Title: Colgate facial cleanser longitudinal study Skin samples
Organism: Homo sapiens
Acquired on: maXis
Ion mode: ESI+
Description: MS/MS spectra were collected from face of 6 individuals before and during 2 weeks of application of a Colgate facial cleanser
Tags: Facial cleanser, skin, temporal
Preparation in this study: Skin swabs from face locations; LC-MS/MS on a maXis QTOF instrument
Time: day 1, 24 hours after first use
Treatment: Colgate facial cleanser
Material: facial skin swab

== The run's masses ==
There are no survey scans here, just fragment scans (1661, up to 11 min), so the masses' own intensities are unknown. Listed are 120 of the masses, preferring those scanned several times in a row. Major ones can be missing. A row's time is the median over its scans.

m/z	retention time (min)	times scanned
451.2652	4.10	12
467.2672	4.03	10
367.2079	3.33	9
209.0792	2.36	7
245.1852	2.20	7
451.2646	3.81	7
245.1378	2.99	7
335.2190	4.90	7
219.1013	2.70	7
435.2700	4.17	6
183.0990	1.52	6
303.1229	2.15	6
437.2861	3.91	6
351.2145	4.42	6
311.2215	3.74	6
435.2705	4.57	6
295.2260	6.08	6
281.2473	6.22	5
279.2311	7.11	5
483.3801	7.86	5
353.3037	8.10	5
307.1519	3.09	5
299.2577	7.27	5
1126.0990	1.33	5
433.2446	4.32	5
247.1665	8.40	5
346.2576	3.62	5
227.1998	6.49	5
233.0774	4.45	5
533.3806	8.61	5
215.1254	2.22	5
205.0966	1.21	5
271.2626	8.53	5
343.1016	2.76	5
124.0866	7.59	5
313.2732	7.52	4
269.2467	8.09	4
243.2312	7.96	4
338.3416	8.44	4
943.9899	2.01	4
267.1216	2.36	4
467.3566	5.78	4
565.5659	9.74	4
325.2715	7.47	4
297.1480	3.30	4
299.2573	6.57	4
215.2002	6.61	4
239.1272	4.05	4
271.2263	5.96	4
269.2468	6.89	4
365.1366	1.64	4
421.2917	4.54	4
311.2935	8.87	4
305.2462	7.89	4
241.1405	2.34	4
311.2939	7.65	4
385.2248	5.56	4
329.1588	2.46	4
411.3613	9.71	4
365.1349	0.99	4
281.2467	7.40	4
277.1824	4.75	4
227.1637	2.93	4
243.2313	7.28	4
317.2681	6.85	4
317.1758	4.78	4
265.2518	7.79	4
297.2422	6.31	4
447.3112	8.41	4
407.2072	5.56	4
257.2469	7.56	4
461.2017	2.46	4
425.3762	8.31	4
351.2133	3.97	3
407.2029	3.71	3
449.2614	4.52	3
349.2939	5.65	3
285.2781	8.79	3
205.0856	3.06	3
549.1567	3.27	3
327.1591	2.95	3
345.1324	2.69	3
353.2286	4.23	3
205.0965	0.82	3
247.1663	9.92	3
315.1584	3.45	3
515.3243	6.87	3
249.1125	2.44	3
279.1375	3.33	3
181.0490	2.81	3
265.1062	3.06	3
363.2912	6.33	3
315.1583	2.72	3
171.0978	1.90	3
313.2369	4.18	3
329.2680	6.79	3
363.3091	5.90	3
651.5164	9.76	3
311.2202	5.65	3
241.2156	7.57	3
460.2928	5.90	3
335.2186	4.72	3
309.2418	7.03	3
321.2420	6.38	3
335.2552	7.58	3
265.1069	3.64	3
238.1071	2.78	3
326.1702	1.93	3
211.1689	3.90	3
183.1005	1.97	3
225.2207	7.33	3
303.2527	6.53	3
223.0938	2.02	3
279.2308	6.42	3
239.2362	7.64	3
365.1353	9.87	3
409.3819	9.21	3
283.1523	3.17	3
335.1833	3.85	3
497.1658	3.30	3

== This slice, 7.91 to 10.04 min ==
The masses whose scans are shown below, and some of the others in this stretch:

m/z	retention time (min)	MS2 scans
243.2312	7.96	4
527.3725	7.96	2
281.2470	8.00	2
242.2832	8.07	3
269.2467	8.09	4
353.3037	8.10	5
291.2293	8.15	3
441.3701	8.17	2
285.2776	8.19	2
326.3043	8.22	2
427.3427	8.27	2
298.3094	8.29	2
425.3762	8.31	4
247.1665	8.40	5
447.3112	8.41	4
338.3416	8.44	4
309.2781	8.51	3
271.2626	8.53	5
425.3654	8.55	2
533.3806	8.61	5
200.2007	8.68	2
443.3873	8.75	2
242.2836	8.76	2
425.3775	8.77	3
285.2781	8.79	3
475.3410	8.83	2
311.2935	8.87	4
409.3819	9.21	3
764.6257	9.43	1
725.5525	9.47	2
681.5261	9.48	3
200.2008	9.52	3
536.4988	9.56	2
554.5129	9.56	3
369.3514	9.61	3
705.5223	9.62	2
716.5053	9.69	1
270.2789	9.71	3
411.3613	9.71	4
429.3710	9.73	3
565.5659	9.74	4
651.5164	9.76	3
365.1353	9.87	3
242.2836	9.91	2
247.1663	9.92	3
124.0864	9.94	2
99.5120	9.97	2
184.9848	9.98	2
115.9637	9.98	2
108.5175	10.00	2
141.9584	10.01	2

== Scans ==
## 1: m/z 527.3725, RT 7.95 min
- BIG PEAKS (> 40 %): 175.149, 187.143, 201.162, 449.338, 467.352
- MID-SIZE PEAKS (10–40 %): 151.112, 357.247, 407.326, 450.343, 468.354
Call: Ion formula C33H51O5+; adduct and structure open. (p = 0.99).
Peak assignments:
467.352 = C31H47O3+ (loss of C2H4O2)
449.338 = C31H45O2+ (loss of C2H6O3)
201.162 = C15H21+
151.112 = C10H15O+
Candidates for C33H50O5 [M+H]+, with the chance of each:
COC(=O)C12CCC3(C)C(=CCC4C5(C)CCC(=O)C(C)(C)C5CCC43C)C1CC(C)(C)C(OC(C)=O)C2: 6%
COC(=O)C12CCC(C)=C(C=CC34OC3(C)CCC3C(C)(C)C(OC(C)=O)CCC34C)C1CC(C)(C)CC2: 5%
something else: 89%

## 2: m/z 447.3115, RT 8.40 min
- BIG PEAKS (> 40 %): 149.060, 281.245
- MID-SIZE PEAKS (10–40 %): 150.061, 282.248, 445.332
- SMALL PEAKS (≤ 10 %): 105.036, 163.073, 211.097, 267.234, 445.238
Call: Likely formula C27H42O5 ([M+H]+, ion C27H43O5+). (p = 0.90).
Peak assignments:
281.245 = C18H33O2+
211.097 = C11H15O4+
149.060 = C9H9O2+
Candidates for C27H42O5 [M+H]+, with the chance of each:
CCCCCCC=CCCCCCCCC(=O)OCCOCCOC(=O)c1ccccc1 (in silico): 12%
something else: 88%

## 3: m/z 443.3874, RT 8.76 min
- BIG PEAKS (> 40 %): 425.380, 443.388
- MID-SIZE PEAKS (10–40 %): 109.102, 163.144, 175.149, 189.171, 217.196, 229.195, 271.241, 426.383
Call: Ion formula C30H51O2+; adduct and structure open. (p = 0.99).
Peak assignments:
443.388 = C30H51O2+ (precursor)
425.380 = C30H49O+ (loss of H2O)
271.241 = C20H31+
229.195 = C17H25+
217.196 = C16H25+
175.149 = C13H19+
109.102 = C8H13+

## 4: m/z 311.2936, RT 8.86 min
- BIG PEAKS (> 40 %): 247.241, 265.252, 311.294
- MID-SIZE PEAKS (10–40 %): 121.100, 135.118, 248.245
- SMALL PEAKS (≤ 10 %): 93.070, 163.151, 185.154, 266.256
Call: Likely formula C20H38O2 ([M+H]+, ion C20H39O2+). (p = 0.95).
Peak assignments:
311.294 = C20H39O2+ (precursor)
265.252 = C18H33O+ (loss of C2H6O)
247.241 = C18H31+
185.154 = C11H21O2+
135.118 = C10H15+
121.100 = C9H13+
93.070 = C7H9+

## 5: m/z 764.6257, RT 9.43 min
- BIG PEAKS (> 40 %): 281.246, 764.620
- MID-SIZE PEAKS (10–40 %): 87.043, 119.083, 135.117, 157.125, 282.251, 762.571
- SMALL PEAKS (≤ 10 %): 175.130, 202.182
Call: Low-mass fragments fit 135.117 C10H15+, 87.043 C4H7O2+.

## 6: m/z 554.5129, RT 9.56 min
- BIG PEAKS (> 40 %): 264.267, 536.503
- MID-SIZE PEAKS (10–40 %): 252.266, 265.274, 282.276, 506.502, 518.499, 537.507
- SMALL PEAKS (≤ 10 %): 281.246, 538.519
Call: Likely formula C34H67NO4 ([M+H]+, ion C34H68NO4+). (p = 0.97). Likely class: Organooxygen compounds.
Peak assignments:
536.503 = C34H66NO3+ (loss of H2O)
281.246 = C18H33O2+
264.267 = C18H34N+

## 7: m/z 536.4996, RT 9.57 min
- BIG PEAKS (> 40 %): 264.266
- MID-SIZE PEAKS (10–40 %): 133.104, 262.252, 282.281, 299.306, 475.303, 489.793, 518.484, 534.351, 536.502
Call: The fragments point to ceramide: Cer 18:1;O2/16:1, C34H65NO3, [M+H]+. Double-bond positions are not determined.
Peak assignments:
536.502 = C34H66NO3+ (precursor)
264.266 = C18H34N+
262.252 = C18H32N+

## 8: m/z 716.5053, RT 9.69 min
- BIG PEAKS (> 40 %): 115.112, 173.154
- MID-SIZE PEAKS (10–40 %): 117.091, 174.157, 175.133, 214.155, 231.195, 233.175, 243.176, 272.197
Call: Tentative formulas, best first: C42H70NO8+ 0.16.

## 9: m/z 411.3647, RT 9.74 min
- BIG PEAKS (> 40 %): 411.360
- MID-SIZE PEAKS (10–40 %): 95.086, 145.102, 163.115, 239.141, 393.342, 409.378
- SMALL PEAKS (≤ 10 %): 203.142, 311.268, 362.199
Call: Tentative composition C29H47O+. This scan alone may not settle the call.

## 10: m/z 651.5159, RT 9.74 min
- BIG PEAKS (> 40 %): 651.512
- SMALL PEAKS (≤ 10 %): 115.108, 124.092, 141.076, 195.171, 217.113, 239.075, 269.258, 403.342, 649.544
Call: Low-mass fragments fit 141.076 C5H9N4O+.

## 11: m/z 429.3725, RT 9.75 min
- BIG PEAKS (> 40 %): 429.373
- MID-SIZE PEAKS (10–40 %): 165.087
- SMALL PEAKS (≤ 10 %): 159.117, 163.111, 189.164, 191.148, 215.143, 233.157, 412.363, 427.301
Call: Tentative composition C29H49O2+.

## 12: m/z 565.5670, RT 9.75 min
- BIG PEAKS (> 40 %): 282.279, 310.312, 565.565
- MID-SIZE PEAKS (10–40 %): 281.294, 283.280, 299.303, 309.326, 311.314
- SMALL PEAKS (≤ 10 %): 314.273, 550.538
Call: Tentative composition C36H73N2O2+. (p = 0.58).
Peak assignments:
565.565 = C36H73N2O2+ (precursor)
310.312 = C20H40NO+
309.326 = C20H41N2+
282.279 = C18H36NO+
281.294 = C18H37N2+
Candidates for C36H72N2O2 [M+H]+, with the chance of each:
N-[2-(hexadecanoylamino)ethyl]octadecanamide, CCCCCCCCCCCCCCCCCC(=O)NCCNC(=O)CCCCCCCCCCCCCCC: 20%
N-[4-(hexadecanoylamino)butyl]hexadecanamide, CCCCCCCCCCCCCCCC(=O)NCCCCNC(=O)CCCCCCCCCCCCCCC: 10%
something else: 70%

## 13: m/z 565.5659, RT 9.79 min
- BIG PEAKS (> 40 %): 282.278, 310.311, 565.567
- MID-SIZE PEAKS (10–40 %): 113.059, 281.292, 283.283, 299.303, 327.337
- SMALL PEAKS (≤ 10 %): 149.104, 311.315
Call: Tentative composition C36H73N2O2+. (p = 0.70).
Peak assignments:
565.567 = C36H73N2O2+ (precursor)
327.337 = C20H43N2O+
310.311 = C20H40NO+
299.303 = C18H39N2O+
282.278 = C18H36NO+
113.059 = C6H9O2+
Candidates for C36H72N2O2 [M+H]+, with the chance of each:
N-[2-(hexadecanoylamino)ethyl]octadecanamide, CCCCCCCCCCCCCCCCCC(=O)NCCNC(=O)CCCCCCCCCCCCCCC: 32%
N-[4-(hexadecanoylamino)butyl]hexadecanamide, CCCCCCCCCCCCCCCC(=O)NCCCCNC(=O)CCCCCCCCCCCCCCC: 15%
something else: 53%

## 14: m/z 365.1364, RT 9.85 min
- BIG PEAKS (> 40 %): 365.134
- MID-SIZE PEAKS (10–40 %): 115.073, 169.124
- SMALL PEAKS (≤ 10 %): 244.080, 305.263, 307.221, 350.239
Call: Tentative composition C20H22NaO5+. Another ion of the same compound would help confirm this.

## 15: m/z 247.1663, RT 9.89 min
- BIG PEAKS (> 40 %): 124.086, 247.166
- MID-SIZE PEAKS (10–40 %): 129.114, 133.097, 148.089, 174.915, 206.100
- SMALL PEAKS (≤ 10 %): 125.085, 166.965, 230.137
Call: Tentative composition C12H19N6+. This scan alone may not settle the call. (p = 0.90).
Peak assignments:
247.166 = C12H19N6+ (precursor)
129.114 = C5H13N4+
124.086 = C6H10N3+

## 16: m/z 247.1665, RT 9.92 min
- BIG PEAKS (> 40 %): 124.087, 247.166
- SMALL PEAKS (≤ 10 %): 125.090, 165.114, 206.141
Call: Tentative composition C12H19N6+. This scan alone may not settle the call. (p = 0.89).
Peak assignments:
247.166 = C12H19N6+ (precursor)
206.141 = C10H16N5+ (loss of C2H3N)
165.114 = C8H13N4+ (loss of C4H6N2)
124.087 = C6H10N3+

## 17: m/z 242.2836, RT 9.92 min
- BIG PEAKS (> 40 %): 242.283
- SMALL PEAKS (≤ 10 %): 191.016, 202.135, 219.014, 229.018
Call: Ion formula C16H36N+; adduct and structure open.

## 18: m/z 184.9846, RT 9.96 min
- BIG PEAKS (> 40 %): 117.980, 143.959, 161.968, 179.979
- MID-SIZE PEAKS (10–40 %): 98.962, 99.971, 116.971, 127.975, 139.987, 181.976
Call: Likely inorganic or metal-containing ion. (p = 0.80)

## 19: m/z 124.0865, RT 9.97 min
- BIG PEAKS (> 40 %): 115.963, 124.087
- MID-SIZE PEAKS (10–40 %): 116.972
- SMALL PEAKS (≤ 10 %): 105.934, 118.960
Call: Likely formula C6H9N3 ([M+H]+, ion C6H10N3+).

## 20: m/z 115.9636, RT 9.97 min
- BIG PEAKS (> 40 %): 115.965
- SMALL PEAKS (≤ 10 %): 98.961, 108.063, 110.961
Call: Likely inorganic or metal-containing ion. This scan alone may not settle the call. (p = 0.72)

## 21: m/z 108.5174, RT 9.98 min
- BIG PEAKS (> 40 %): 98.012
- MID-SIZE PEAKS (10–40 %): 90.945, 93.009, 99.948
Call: Likely inorganic or metal-containing ion. This scan alone may not settle the call. (p = 0.72)

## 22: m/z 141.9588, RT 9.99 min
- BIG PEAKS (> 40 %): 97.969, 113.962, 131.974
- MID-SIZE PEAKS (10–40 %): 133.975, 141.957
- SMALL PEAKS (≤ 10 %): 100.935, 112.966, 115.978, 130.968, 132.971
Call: Likely inorganic or metal-containing ion. (p = 0.80)

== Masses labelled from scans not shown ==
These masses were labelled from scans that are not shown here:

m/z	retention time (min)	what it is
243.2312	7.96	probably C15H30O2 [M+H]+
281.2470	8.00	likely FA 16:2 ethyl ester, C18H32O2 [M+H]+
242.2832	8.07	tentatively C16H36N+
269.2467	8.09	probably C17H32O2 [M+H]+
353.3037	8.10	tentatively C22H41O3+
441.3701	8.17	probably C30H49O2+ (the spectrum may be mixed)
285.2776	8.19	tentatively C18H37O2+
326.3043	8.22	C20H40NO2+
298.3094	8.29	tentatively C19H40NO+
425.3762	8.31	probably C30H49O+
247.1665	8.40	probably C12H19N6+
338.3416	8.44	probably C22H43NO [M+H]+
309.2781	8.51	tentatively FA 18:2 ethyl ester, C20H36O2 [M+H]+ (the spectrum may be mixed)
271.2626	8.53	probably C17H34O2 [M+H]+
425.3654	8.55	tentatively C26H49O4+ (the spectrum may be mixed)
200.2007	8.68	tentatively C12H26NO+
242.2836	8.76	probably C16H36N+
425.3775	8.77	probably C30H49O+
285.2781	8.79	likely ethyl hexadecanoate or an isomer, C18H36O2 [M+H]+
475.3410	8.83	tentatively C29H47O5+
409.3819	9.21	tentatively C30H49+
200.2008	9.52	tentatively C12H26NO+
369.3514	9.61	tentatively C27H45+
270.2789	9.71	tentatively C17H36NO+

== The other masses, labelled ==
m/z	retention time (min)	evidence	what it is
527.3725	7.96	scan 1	C33H51O5+
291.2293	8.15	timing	probably [M+Na]+ of the molecule that gives 269.2467 (C17H32O2)
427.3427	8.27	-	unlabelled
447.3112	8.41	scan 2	probably C27H42O5 [M+H]+
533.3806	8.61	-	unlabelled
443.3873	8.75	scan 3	C30H51O2+
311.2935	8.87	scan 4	probably C20H38O2 [M+H]+
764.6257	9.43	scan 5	unlabelled
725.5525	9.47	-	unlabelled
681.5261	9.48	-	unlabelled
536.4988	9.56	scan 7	Cer 18:1;O2/16:1, C34H65NO3 [M+H]+
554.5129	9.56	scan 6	probably C34H67NO4 [M+H]+
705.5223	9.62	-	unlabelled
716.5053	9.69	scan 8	unlabelled
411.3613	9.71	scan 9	tentatively C29H47O+
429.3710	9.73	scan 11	tentatively C29H49O2+
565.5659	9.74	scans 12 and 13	tentatively C36H73N2O2+
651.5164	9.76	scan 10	unlabelled
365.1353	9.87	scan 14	tentatively C20H22NaO5+
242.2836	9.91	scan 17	probably C16H36N+
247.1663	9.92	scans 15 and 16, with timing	probably [2M+H]+ of the molecule that gives 124.0864 (C6H9N3)
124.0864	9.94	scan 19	probably C6H9N3 [M+H]+
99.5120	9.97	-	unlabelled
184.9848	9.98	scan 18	probably an inorganic or metal-containing ion
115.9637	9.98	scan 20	probably an inorganic or metal-containing ion
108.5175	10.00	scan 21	probably an inorganic or metal-containing ion
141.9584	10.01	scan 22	probably an inorganic or metal-containing ion

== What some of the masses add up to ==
- At 8.09 min, 2 masses probably come from one molecule, C17H32O2: 269.2467 [M+H]+ and 291.2293 [M+Na]+.
- At 9.94 min, 2 masses probably come from one molecule, C6H9N3: 124.0864 [M+H]+ and 247.1663 [2M+H]+.